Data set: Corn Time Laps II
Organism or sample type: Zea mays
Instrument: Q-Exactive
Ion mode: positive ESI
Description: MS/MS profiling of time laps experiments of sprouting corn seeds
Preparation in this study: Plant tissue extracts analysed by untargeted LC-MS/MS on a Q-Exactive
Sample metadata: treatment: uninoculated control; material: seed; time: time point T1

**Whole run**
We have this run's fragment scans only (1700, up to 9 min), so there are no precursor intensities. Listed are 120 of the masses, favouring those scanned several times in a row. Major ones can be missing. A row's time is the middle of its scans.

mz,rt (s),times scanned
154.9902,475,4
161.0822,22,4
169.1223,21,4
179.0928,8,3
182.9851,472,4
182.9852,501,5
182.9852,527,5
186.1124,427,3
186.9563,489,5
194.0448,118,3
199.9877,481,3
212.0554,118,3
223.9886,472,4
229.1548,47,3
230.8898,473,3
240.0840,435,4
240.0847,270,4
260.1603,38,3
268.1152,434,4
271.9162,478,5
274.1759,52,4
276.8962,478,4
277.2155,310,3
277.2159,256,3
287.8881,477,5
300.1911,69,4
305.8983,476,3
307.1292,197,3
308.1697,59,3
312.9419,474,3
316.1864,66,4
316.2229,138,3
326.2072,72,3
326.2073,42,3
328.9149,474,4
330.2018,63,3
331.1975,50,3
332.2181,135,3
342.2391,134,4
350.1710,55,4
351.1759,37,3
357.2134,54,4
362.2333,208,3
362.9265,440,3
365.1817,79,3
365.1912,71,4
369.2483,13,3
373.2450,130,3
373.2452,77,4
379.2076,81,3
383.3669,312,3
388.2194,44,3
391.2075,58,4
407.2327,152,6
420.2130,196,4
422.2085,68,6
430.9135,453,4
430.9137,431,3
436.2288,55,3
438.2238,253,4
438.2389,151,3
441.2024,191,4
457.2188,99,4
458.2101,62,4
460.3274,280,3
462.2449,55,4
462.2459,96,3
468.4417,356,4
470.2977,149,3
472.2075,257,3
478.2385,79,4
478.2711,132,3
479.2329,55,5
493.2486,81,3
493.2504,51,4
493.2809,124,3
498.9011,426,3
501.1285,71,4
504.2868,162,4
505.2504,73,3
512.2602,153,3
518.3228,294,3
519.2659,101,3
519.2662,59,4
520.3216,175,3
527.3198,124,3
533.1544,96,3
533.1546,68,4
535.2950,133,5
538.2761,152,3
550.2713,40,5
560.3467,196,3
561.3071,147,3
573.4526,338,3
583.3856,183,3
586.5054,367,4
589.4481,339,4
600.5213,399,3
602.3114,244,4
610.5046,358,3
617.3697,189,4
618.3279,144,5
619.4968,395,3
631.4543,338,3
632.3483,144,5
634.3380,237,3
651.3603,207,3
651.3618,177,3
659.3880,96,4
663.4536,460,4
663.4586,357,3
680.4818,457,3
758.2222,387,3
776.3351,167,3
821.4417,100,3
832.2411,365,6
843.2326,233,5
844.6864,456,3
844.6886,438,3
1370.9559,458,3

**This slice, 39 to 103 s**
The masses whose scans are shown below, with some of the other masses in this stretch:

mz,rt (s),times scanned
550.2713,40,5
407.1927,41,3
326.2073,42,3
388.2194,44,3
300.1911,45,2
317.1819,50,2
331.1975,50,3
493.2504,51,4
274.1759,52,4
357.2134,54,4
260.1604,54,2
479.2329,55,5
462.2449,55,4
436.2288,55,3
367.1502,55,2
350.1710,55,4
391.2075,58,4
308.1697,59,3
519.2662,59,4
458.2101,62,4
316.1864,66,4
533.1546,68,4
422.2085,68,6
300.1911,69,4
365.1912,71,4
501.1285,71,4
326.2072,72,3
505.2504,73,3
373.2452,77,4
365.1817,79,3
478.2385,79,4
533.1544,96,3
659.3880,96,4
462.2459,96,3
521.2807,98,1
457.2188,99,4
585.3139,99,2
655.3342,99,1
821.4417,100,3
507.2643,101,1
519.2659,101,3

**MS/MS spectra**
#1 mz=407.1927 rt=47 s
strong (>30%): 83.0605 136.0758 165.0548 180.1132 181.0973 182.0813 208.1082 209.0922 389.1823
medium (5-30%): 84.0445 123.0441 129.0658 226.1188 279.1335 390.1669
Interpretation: The ion is C19H27N4O6+. (p = 1.00).
Fragment ions: m/z 83.0605 C4H7N2+ | m/z 84.0445 C4H6NO+ | m/z 123.0441 C7H7O2+ | m/z 129.0658 C5H9N2O2+ | m/z 136.0758 C8H10NO+ | m/z 165.0548 C9H9O3+ | m/z 180.1132 C9H14N3O+ | m/z 181.0973 C9H13N2O2+ | m/z 182.0813 C9H12NO3+ | m/z 208.1082 C10H14N3O2+ | m/z 209.0922 C10H13N2O3+ | m/z 226.1188 C10H16N3O3+ | m/z 279.1335 C14H19N2O4+ | m/z 389.1823 C19H25N4O5+ (H2O lost) | m/z 390.1669 C19H24N3O6+ (NH3 lost)

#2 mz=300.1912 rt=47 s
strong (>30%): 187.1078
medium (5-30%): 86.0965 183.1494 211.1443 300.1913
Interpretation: Ion C14H26N3O4+, likely [M+H]+ of C14H25N3O4; structure open. (p = 0.96).
Fragment ions: m/z 86.0965 C5H12N+ | m/z 183.1494 C10H19N2O+ | m/z 187.1078 C8H15N2O3+ | m/z 211.1443 C11H19N2O2+ (C3H7NO2 lost) | m/z 300.1913 C14H26N3O4+ precursor

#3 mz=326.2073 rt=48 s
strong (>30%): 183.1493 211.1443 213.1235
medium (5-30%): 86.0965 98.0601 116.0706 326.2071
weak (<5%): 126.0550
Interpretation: Ion C16H28N3O4+, likely [M+H]+ of C16H27N3O4; structure open. (p = 0.98). Likely class: Polypeptides.
Fragment ions: m/z 86.0965 C5H12N+ | m/z 98.0601 C5H8NO+ | m/z 116.0706 C5H10NO2+ | m/z 126.0550 C6H8NO2+ | m/z 183.1493 C10H19N2O+ | m/z 211.1443 C11H19N2O2+ | m/z 213.1235 C10H17N2O3+ | m/z 326.2071 C16H28N3O4+ precursor
Possible structures for C16H27N3O4 [M+H]+ (probability): Ile-Pro-Pro, CCC(C)C(N)C(=O)N1CCCC1C(=O)N1CCCC1C(=O)O 47% | Leu-Pro-Pro, CC(C)CC(N)C(=O)N1CCCC1C(=O)N1CCCC1C(=O)O 32% | none of these 21%

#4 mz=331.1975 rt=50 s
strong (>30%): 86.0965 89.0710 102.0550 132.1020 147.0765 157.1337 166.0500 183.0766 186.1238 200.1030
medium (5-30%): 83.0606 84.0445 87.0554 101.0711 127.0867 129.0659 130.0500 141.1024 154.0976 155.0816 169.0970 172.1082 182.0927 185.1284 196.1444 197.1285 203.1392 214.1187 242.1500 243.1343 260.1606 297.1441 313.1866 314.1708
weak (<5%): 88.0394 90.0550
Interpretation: Ion C14H27N4O5+, likely [M+H]+ of C14H26N4O5; structure open. (p = 0.97). Likely class: Polypeptides.
Fragment ions: m/z 83.0606 C4H7N2+ | m/z 84.0445 C4H6NO+ | m/z 86.0965 C5H12N+ | m/z 87.0554 C3H7N2O+ | m/z 88.0394 C3H6NO2+ | m/z 89.0710 C3H9N2O+ | m/z 90.0550 C3H8NO2+ | m/z 101.0711 C4H9N2O+ | m/z 102.0550 C4H8NO2+ | m/z 127.0867 C6H11N2O+ | m/z 129.0659 C5H9N2O2+ | m/z 130.0500 C5H8NO3+ | m/z 132.1020 C6H14NO2+ | m/z 141.1024 C7H13N2O+ | m/z 147.0765 C5H11N2O3+ | m/z 154.0976 C7H12N3O+ | m/z 155.0816 C7H11N2O2+ | m/z 157.1337 C8H17N2O+ | m/z 166.0500 C8H8NO3+ | m/z 169.0970 C8H13N2O2+ | m/z 172.1082 C7H14N3O2+ | m/z 182.0927 C8H12N3O2+ | m/z 183.0766 C8H11N2O3+ | m/z 185.1284 C9H17N2O2+ | m/z 186.1238 C8H16N3O2+ | m/z 196.1444 C10H18N3O+ | m/z 197.1285 C10H17N2O2+ | m/z 200.1030 C8H14N3O3+ | m/z 203.1392 C9H19N2O3+ | m/z 214.1187 C9H16N3O3+ | m/z 242.1500 C11H20N3O3+ (C3H7NO2 lost) | m/z 243.1343 C11H19N2O4+ (C3H8N2O lost) | m/z 260.1606 C11H22N3O4+ (C3H5NO lost) | m/z 313.1866 C14H25N4O4+ (H2O lost) | m/z 314.1708 C14H24N3O5+ (NH3 lost)

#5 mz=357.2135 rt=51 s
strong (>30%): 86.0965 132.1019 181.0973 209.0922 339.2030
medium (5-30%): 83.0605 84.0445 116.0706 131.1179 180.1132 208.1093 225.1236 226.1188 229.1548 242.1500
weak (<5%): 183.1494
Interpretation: Ion C16H29N4O5+, likely [M+H]+ of C16H28N4O5; structure open. (p = 1.00).
Fragment ions: m/z 83.0605 C4H7N2+ | m/z 84.0445 C4H6NO+ | m/z 86.0965 C5H12N+ | m/z 116.0706 C5H10NO2+ | m/z 131.1179 C6H15N2O+ | m/z 132.1019 C6H14NO2+ | m/z 180.1132 C9H14N3O+ | m/z 181.0973 C9H13N2O2+ | m/z 183.1494 C10H19N2O+ | m/z 208.1093 C12H16O3+• | m/z 209.0922 C10H13N2O3+ | m/z 225.1236 C11H17N2O3+ | m/z 226.1188 C10H16N3O3+ | m/z 229.1548 C11H21N2O3+ | m/z 242.1500 C11H20N3O3+ | m/z 339.2030 C16H27N4O4+ (H2O lost)
Possible structures for C16H28N4O5 [M+H]+ (probability): Gln-Pro-Leu, CC(C)CC(NC(=O)C1CCCN1C(=O)C(N)CCC(N)=O)C(=O)O 27% | Gln-Pro-Ile, CCC(C)C(NC(=O)C1CCCN1C(=O)C(N)CCC(N)=O)C(=O)O 15% | none of these 58%

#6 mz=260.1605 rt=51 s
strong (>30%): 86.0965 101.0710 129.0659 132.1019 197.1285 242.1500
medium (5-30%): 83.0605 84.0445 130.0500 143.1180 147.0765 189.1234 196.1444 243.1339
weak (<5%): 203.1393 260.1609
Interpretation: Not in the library, but it fragments like gamma-Glutamylleucine (CC(C)CC(NC(=O)CCC(N)C(=O)O)C(=O)O) offset by -0.9840 = +HN -O. (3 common, 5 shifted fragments) Formula C11H21N3O4, [M+H]+. The formula is firmer than the structure.
Fragment ions: m/z 83.0605 C4H7N2+ | m/z 84.0445 C4H6NO+ | m/z 86.0965 C5H12N+ | m/z 101.0710 C4H9N2O+ | m/z 129.0659 C5H9N2O2+ | m/z 130.0500 C5H8NO3+ | m/z 132.1019 C6H14NO2+ | m/z 197.1285 C10H17N2O2+ (CH5NO2 lost) | m/z 242.1500 C11H20N3O3+ (H2O lost) | m/z 243.1339 C11H19N2O4+ (NH3 lost) | m/z 260.1609 C11H22N3O4+ precursor

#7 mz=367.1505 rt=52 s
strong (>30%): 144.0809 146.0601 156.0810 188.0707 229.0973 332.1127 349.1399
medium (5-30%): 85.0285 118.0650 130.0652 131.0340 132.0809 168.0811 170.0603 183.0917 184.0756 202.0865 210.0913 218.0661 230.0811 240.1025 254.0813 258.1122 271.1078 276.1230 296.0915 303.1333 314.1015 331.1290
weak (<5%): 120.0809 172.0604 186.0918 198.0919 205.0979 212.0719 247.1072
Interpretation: C17H22N2O7, [M+H]+: 1-beta-D-Glucopyranosyl-L-tryptophan or an isomer (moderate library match). NC(Cc1cn(C2OC(CO)C(O)C(O)C2O)c2ccccc12)C(=O)O.
Fragment ions: m/z 85.0285 C4H5O2+ | m/z 118.0650 C8H8N+ | m/z 130.0652 C9H8N+ | m/z 132.0809 C9H10N+ | m/z 144.0809 C10H10N+ | m/z 146.0601 C9H8NO+ | m/z 156.0810 C11H10N+ | m/z 168.0811 C12H10N+ | m/z 170.0603 C11H8NO+ | m/z 172.0604 C7H10NO4+ | m/z 183.0917 C12H11N2+ | m/z 184.0756 C12H10NO+ | m/z 186.0918 C12H12NO+ | m/z 188.0707 C11H10NO2+ | m/z 198.0919 C13H12NO+ | m/z 202.0865 C12H12NO2+ | m/z 210.0913 C14H12NO+ | m/z 218.0661 C8H12NO6+ | m/z 229.0973 C13H13N2O2+ | m/z 230.0811 C13H12NO3+ | m/z 240.1025 C15H14NO2+ | m/z 258.1122 C15H16NO3+ | m/z 276.1230 C15H18NO4+ (C2H5NO3 lost) | m/z 303.1333 C16H19N2O4+ (CH2O2 + H2O lost) | m/z 314.1015 C17H16NO5+ (2 H2O + NH3 lost) | m/z 332.1127 C17H18NO6+ (H2O + NH3 lost)

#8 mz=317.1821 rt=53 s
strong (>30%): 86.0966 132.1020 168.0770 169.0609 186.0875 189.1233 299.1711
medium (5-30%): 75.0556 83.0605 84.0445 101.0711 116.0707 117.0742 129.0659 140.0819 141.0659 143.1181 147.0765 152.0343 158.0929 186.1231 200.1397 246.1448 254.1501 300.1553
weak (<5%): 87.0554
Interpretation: Ion C13H25N4O5+, likely [M+H]+ of C13H24N4O5; structure open. (p = 0.99).
Fragment ions: m/z 75.0556 C2H7N2O+ | m/z 83.0605 C4H7N2+ | m/z 84.0445 C4H6NO+ | m/z 86.0966 C5H12N+ | m/z 87.0554 C3H7N2O+ | m/z 101.0711 C4H9N2O+ | m/z 116.0707 C5H10NO2+ | m/z 129.0659 C5H9N2O2+ | m/z 132.1020 C6H14NO2+ | m/z 140.0819 C6H10N3O+ | m/z 141.0659 C6H9N2O2+ | m/z 143.1181 C7H15N2O+ | m/z 147.0765 C5H11N2O3+ | m/z 152.0343 C7H6NO3+ | m/z 158.0929 C6H12N3O2+ | m/z 168.0770 C7H10N3O2+ | m/z 169.0609 C7H9N2O3+ | m/z 186.0875 C7H12N3O3+ | m/z 186.1231 C8H16N3O2+ | m/z 189.1233 C8H17N2O3+ | m/z 200.1397 C9H18N3O2+ | m/z 246.1448 C10H20N3O4+ (C3H5NO lost) | m/z 254.1501 C12H20N3O3+ (CH5NO2 lost) | m/z 299.1711 C13H23N4O4+ (H2O lost) | m/z 300.1553 C13H22N3O5+ (NH3 lost)

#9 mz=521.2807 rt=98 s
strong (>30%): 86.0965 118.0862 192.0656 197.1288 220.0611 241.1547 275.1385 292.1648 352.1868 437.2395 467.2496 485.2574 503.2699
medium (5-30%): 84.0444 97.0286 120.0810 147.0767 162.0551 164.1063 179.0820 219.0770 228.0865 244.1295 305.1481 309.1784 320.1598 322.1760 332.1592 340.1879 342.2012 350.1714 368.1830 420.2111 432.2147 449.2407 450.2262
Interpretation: Ranked ion formulas (unconfirmed): C22H41N4O10+, score 0.21. Mass differences fit H2O to 503.2699, 3 H2O to 467.2496. By mass alone: 147.0767 C5H11N2O3+, 120.0810 C8H10N+, 118.0862 C5H12NO2+, 97.0286 C5H5O2+, 86.0965 C5H12N+, 84.0444 C4H6NO+. Possible markers: 120.0810 (phenylalanine immonium), 86.0965 (leucine or isoleucine immonium), 84.0444 (glutamate or glutamine fragment).

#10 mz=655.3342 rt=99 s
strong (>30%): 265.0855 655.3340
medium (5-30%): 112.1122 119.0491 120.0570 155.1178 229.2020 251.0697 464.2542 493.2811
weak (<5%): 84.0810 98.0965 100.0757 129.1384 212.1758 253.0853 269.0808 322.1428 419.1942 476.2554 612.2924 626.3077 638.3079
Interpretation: Ion C34H47N4O9+, likely [M+H]+ of C34H46N4O9; structure open. (p = 0.89).
Fragment ions: m/z 84.0810 C5H10N+ | m/z 98.0965 C6H12N+ | m/z 100.0757 C5H10NO+ | m/z 112.1122 C7H14N+ | m/z 119.0491 C8H7O+ | m/z 120.0570 C8H8O+• | m/z 129.1384 C7H17N2+ | m/z 155.1178 C8H15N2O+ | m/z 212.1758 C11H22N3O+ | m/z 229.2020 C11H25N4O+ | m/z 251.0697 C16H11O3+ | m/z 253.0853 C16H13O3+ | m/z 265.0855 C17H13O3+ | m/z 269.0808 C16H13O4+ | m/z 464.2542 C27H34N3O4+ | m/z 476.2554 C28H34N3O4+ | m/z 493.2811 C28H37N4O4+ | m/z 612.2924 C32H42N3O9+ (C2H5N lost) | m/z 626.3077 C33H44N3O9+ (CH3N lost) | m/z 638.3079 C34H44N3O9+ (NH3 lost) | m/z 655.3340 C34H47N4O9+ precursor

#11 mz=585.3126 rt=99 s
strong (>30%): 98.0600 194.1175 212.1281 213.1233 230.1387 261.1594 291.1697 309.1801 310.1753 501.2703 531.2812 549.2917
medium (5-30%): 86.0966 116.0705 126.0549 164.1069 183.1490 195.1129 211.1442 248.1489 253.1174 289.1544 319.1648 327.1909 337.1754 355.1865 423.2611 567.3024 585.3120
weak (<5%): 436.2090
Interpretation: Ion C27H45N4O10+, likely [M+H]+ of C27H44N4O10; structure open. (p = 0.88).
Fragment ions: m/z 86.0966 C5H12N+ | m/z 98.0600 C5H8NO+ | m/z 116.0705 C5H10NO2+ | m/z 126.0549 C6H8NO2+ | m/z 164.1069 C10H14NO+ | m/z 183.1490 C10H19N2O+ | m/z 194.1175 C11H16NO2+ | m/z 195.1129 C10H15N2O2+ | m/z 211.1442 C11H19N2O2+ | m/z 212.1281 C11H18NO3+ | m/z 213.1233 C10H17N2O3+ | m/z 230.1387 C11H20NO4+ | m/z 248.1489 C11H22NO5+ | m/z 253.1174 C12H17N2O4+ | m/z 261.1594 C15H21N2O2+ | m/z 289.1544 C16H21N2O3+ | m/z 291.1697 C16H23N2O3+ | m/z 309.1801 C16H25N2O4+ | m/z 310.1753 C15H24N3O4+ | m/z 319.1648 C17H23N2O4+ | m/z 327.1909 C16H27N2O5+ | m/z 337.1754 C17H25N2O5+ | m/z 355.1865 C17H27N2O6+ | m/z 423.2611 C21H35N4O5+ | m/z 436.2090 C21H30N3O7+ | m/z 531.2812 C27H39N4O7+ (3 H2O lost) | m/z 549.2917 C27H41N4O8+ (2 H2O lost) | m/z 567.3024 C27H43N4O9+ (H2O lost) | m/z 585.3120 C27H45N4O10+ precursor
Possible structures for C27H44N4O10 [M+H]+ (probability): CC(C)CC(NCC(=O)C(O)C(O)C(O)CO)C(=O)N1CCCC1C(=O)N1CCCC1C(=O)N1CCCC1C(=O)O (in silico) 11% | CCC(C)C(NCC(=O)C(O)C(O)C(O)CO)C(=O)N1CCCC1C(=O)N1CCCC1C(=O)N1CCCC1C(=O)O (in silico) 3% | none of these 86%

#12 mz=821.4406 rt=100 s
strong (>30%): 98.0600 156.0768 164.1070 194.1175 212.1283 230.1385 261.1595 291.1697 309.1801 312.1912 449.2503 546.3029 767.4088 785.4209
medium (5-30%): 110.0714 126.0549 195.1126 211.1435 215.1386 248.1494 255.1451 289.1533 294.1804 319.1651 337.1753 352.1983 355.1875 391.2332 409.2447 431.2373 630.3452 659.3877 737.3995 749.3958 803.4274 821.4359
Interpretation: Mass differences fit 2 H2O to 785.4209, 3 H2O to 767.4088, C6H10O5 to 659.3877. By mass alone: 156.0768 C6H10N3O2+.

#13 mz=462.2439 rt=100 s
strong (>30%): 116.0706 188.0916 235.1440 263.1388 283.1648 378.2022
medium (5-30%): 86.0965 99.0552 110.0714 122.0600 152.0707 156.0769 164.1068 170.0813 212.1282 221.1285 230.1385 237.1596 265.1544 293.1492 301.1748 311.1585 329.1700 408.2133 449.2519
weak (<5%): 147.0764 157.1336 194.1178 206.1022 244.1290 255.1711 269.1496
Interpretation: Ion C20H36N3O9+, likely [M+H]+ of C20H35N3O9; structure open. (p = 0.87).
Fragment ions: m/z 86.0965 C5H12N+ | m/z 99.0552 C4H7N2O+ | m/z 110.0714 C5H8N3+ | m/z 116.0706 C5H10NO2+ | m/z 122.0600 C7H8NO+ | m/z 147.0764 C5H11N2O3+ | m/z 152.0707 C8H10NO2+ | m/z 156.0769 C6H10N3O2+ | m/z 157.1336 C8H17N2O+ | m/z 164.1068 C10H14NO+ | m/z 170.0813 C8H12NO3+ | m/z 188.0916 C8H14NO4+ | m/z 194.1178 C11H16NO2+ | m/z 206.1022 C8H16NO5+ | m/z 212.1282 C11H18NO3+ | m/z 221.1285 C12H17N2O2+ | m/z 230.1385 C11H20NO4+ | m/z 235.1440 C13H19N2O2+ | m/z 237.1596 C13H21N2O2+ | m/z 244.1290 C10H18N3O4+ | m/z 255.1711 C13H23N2O3+ | m/z 265.1544 C14H21N2O3+ | m/z 269.1496 C13H21N2O4+ | m/z 283.1648 C14H23N2O4+ | m/z 301.1748 C14H25N2O5+ | m/z 329.1700 C15H25N2O6+ | m/z 378.2022 C19H28N3O5+ | m/z 408.2133 C20H30N3O6+ (3 H2O lost)
Possible structures for C20H35N3O9 [M+H]+ (probability): CC(C)CC(NC(=O)C(C)NCC(=O)C(O)C(O)C(O)CO)C(=O)N1CCCC1C(=O)O (in silico) 7% | CCC(C)C(NC(=O)C(C)NCC(=O)C(O)C(O)C(O)CO)C(=O)N1CCCC1C(=O)O (in silico) 5% | none of these 88%

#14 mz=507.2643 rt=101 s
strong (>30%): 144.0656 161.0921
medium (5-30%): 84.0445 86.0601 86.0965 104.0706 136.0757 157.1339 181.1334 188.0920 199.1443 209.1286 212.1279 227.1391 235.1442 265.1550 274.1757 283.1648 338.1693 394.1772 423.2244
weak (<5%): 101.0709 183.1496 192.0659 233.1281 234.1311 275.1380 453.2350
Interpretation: By mass alone: 161.0921 C6H13N2O3+, 157.1339 C8H17N2O+, 144.0656 C6H10NO3+, 136.0757 C8H10NO+, 104.0706 C4H10NO2+, 86.0965 C5H12N+, 86.0601 C4H8NO+, 84.0445 C4H6NO+. Possible markers: 86.0965 (leucine or isoleucine immonium).

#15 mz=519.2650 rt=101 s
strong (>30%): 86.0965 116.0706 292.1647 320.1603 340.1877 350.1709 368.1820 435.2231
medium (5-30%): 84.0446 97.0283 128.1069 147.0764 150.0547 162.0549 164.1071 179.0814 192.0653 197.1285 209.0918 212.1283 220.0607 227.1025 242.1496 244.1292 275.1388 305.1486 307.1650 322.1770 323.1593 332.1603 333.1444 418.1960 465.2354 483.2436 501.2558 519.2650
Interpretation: Tentative composition C22H39N4O10+. (p = 0.52).
Fragment ions: m/z 84.0446 C4H6NO+ | m/z 86.0965 C5H12N+ | m/z 97.0283 C5H5O2+ | m/z 116.0706 C5H10NO2+ | m/z 128.1069 C7H14NO+ | m/z 147.0764 C5H11N2O3+ | m/z 150.0547 C8H8NO2+ | m/z 162.0549 C9H8NO2+ | m/z 164.1071 C10H14NO+ | m/z 179.0814 C9H11N2O2+ | m/z 192.0653 C10H10NO3+ | m/z 197.1285 C10H17N2O2+ | m/z 209.0918 C10H13N2O3+ | m/z 212.1283 C11H18NO3+ | m/z 220.0607 C11H10NO4+ | m/z 227.1025 C10H15N2O4+ | m/z 242.1496 C11H20N3O3+ | m/z 244.1292 C10H18N3O4+ | m/z 275.1388 C15H19N2O3+ | m/z 292.1647 C15H22N3O3+ | m/z 307.1650 C16H23N2O4+ | m/z 320.1603 C18H24O5+• | m/z 322.1770 C16H24N3O4+ | m/z 323.1593 C16H23N2O5+ | m/z 332.1603 C19H24O5+• | m/z 340.1877 C16H26N3O5+ | m/z 350.1709 C19H26O6+• | m/z 368.1820 C17H26N3O6+ | m/z 418.1960 C21H28N3O6+ | m/z 465.2354 C22H33N4O7+ (3 H2O lost) | m/z 483.2436 C22H35N4O8+ (2 H2O lost) | m/z 501.2558 C22H37N4O9+ (H2O lost) | m/z 519.2650 C22H39N4O10+ precursor
Possible structures for C22H38N4O10 [M+H]+ (probability): CC(C)CC(NC(=O)C(CCC(N)=O)NCC(=O)C(O)C(O)C(O)CO)C(=O)N1CCCC1C(=O)O (in silico) 12% | none of these 88%

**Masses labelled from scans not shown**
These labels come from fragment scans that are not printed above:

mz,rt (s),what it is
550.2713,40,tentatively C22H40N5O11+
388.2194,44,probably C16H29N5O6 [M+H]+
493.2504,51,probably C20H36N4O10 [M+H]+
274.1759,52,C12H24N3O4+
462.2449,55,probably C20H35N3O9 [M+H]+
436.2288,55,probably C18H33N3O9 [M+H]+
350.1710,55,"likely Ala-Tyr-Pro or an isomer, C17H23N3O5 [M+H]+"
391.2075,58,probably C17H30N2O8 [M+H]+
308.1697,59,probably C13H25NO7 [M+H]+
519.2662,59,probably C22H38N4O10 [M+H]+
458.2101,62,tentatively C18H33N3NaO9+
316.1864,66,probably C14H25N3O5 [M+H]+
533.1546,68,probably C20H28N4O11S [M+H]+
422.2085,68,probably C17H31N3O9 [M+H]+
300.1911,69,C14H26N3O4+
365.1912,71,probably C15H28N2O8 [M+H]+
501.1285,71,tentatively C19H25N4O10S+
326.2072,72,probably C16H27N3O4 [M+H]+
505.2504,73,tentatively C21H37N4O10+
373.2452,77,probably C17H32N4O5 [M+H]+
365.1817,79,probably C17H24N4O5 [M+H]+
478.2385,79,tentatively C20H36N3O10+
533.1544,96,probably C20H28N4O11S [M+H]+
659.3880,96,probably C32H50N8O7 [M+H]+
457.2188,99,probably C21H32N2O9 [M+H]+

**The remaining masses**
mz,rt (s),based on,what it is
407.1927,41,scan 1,C19H27N4O6+
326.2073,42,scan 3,probably C16H27N3O4 [M+H]+
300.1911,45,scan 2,probably C14H25N3O4 [M+H]+
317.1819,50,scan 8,probably C13H24N4O5 [M+H]+
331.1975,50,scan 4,probably C14H26N4O5 [M+H]+
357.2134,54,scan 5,probably C16H28N4O5 [M+H]+
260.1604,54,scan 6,probably C11H21N3O4 [M+H]+
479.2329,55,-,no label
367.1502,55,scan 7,"tentatively 1-beta-D-Glucopyranosyl-L-tryptophan or an isomer, C17H22N2O7 [M+H]+"
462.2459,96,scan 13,probably C20H35N3O9 [M+H]+
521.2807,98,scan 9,no label
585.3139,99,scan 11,probably C27H44N4O10 [M+H]+
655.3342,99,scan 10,probably C34H46N4O9 [M+H]+
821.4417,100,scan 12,no label
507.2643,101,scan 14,no label
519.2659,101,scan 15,tentatively C22H39N4O10+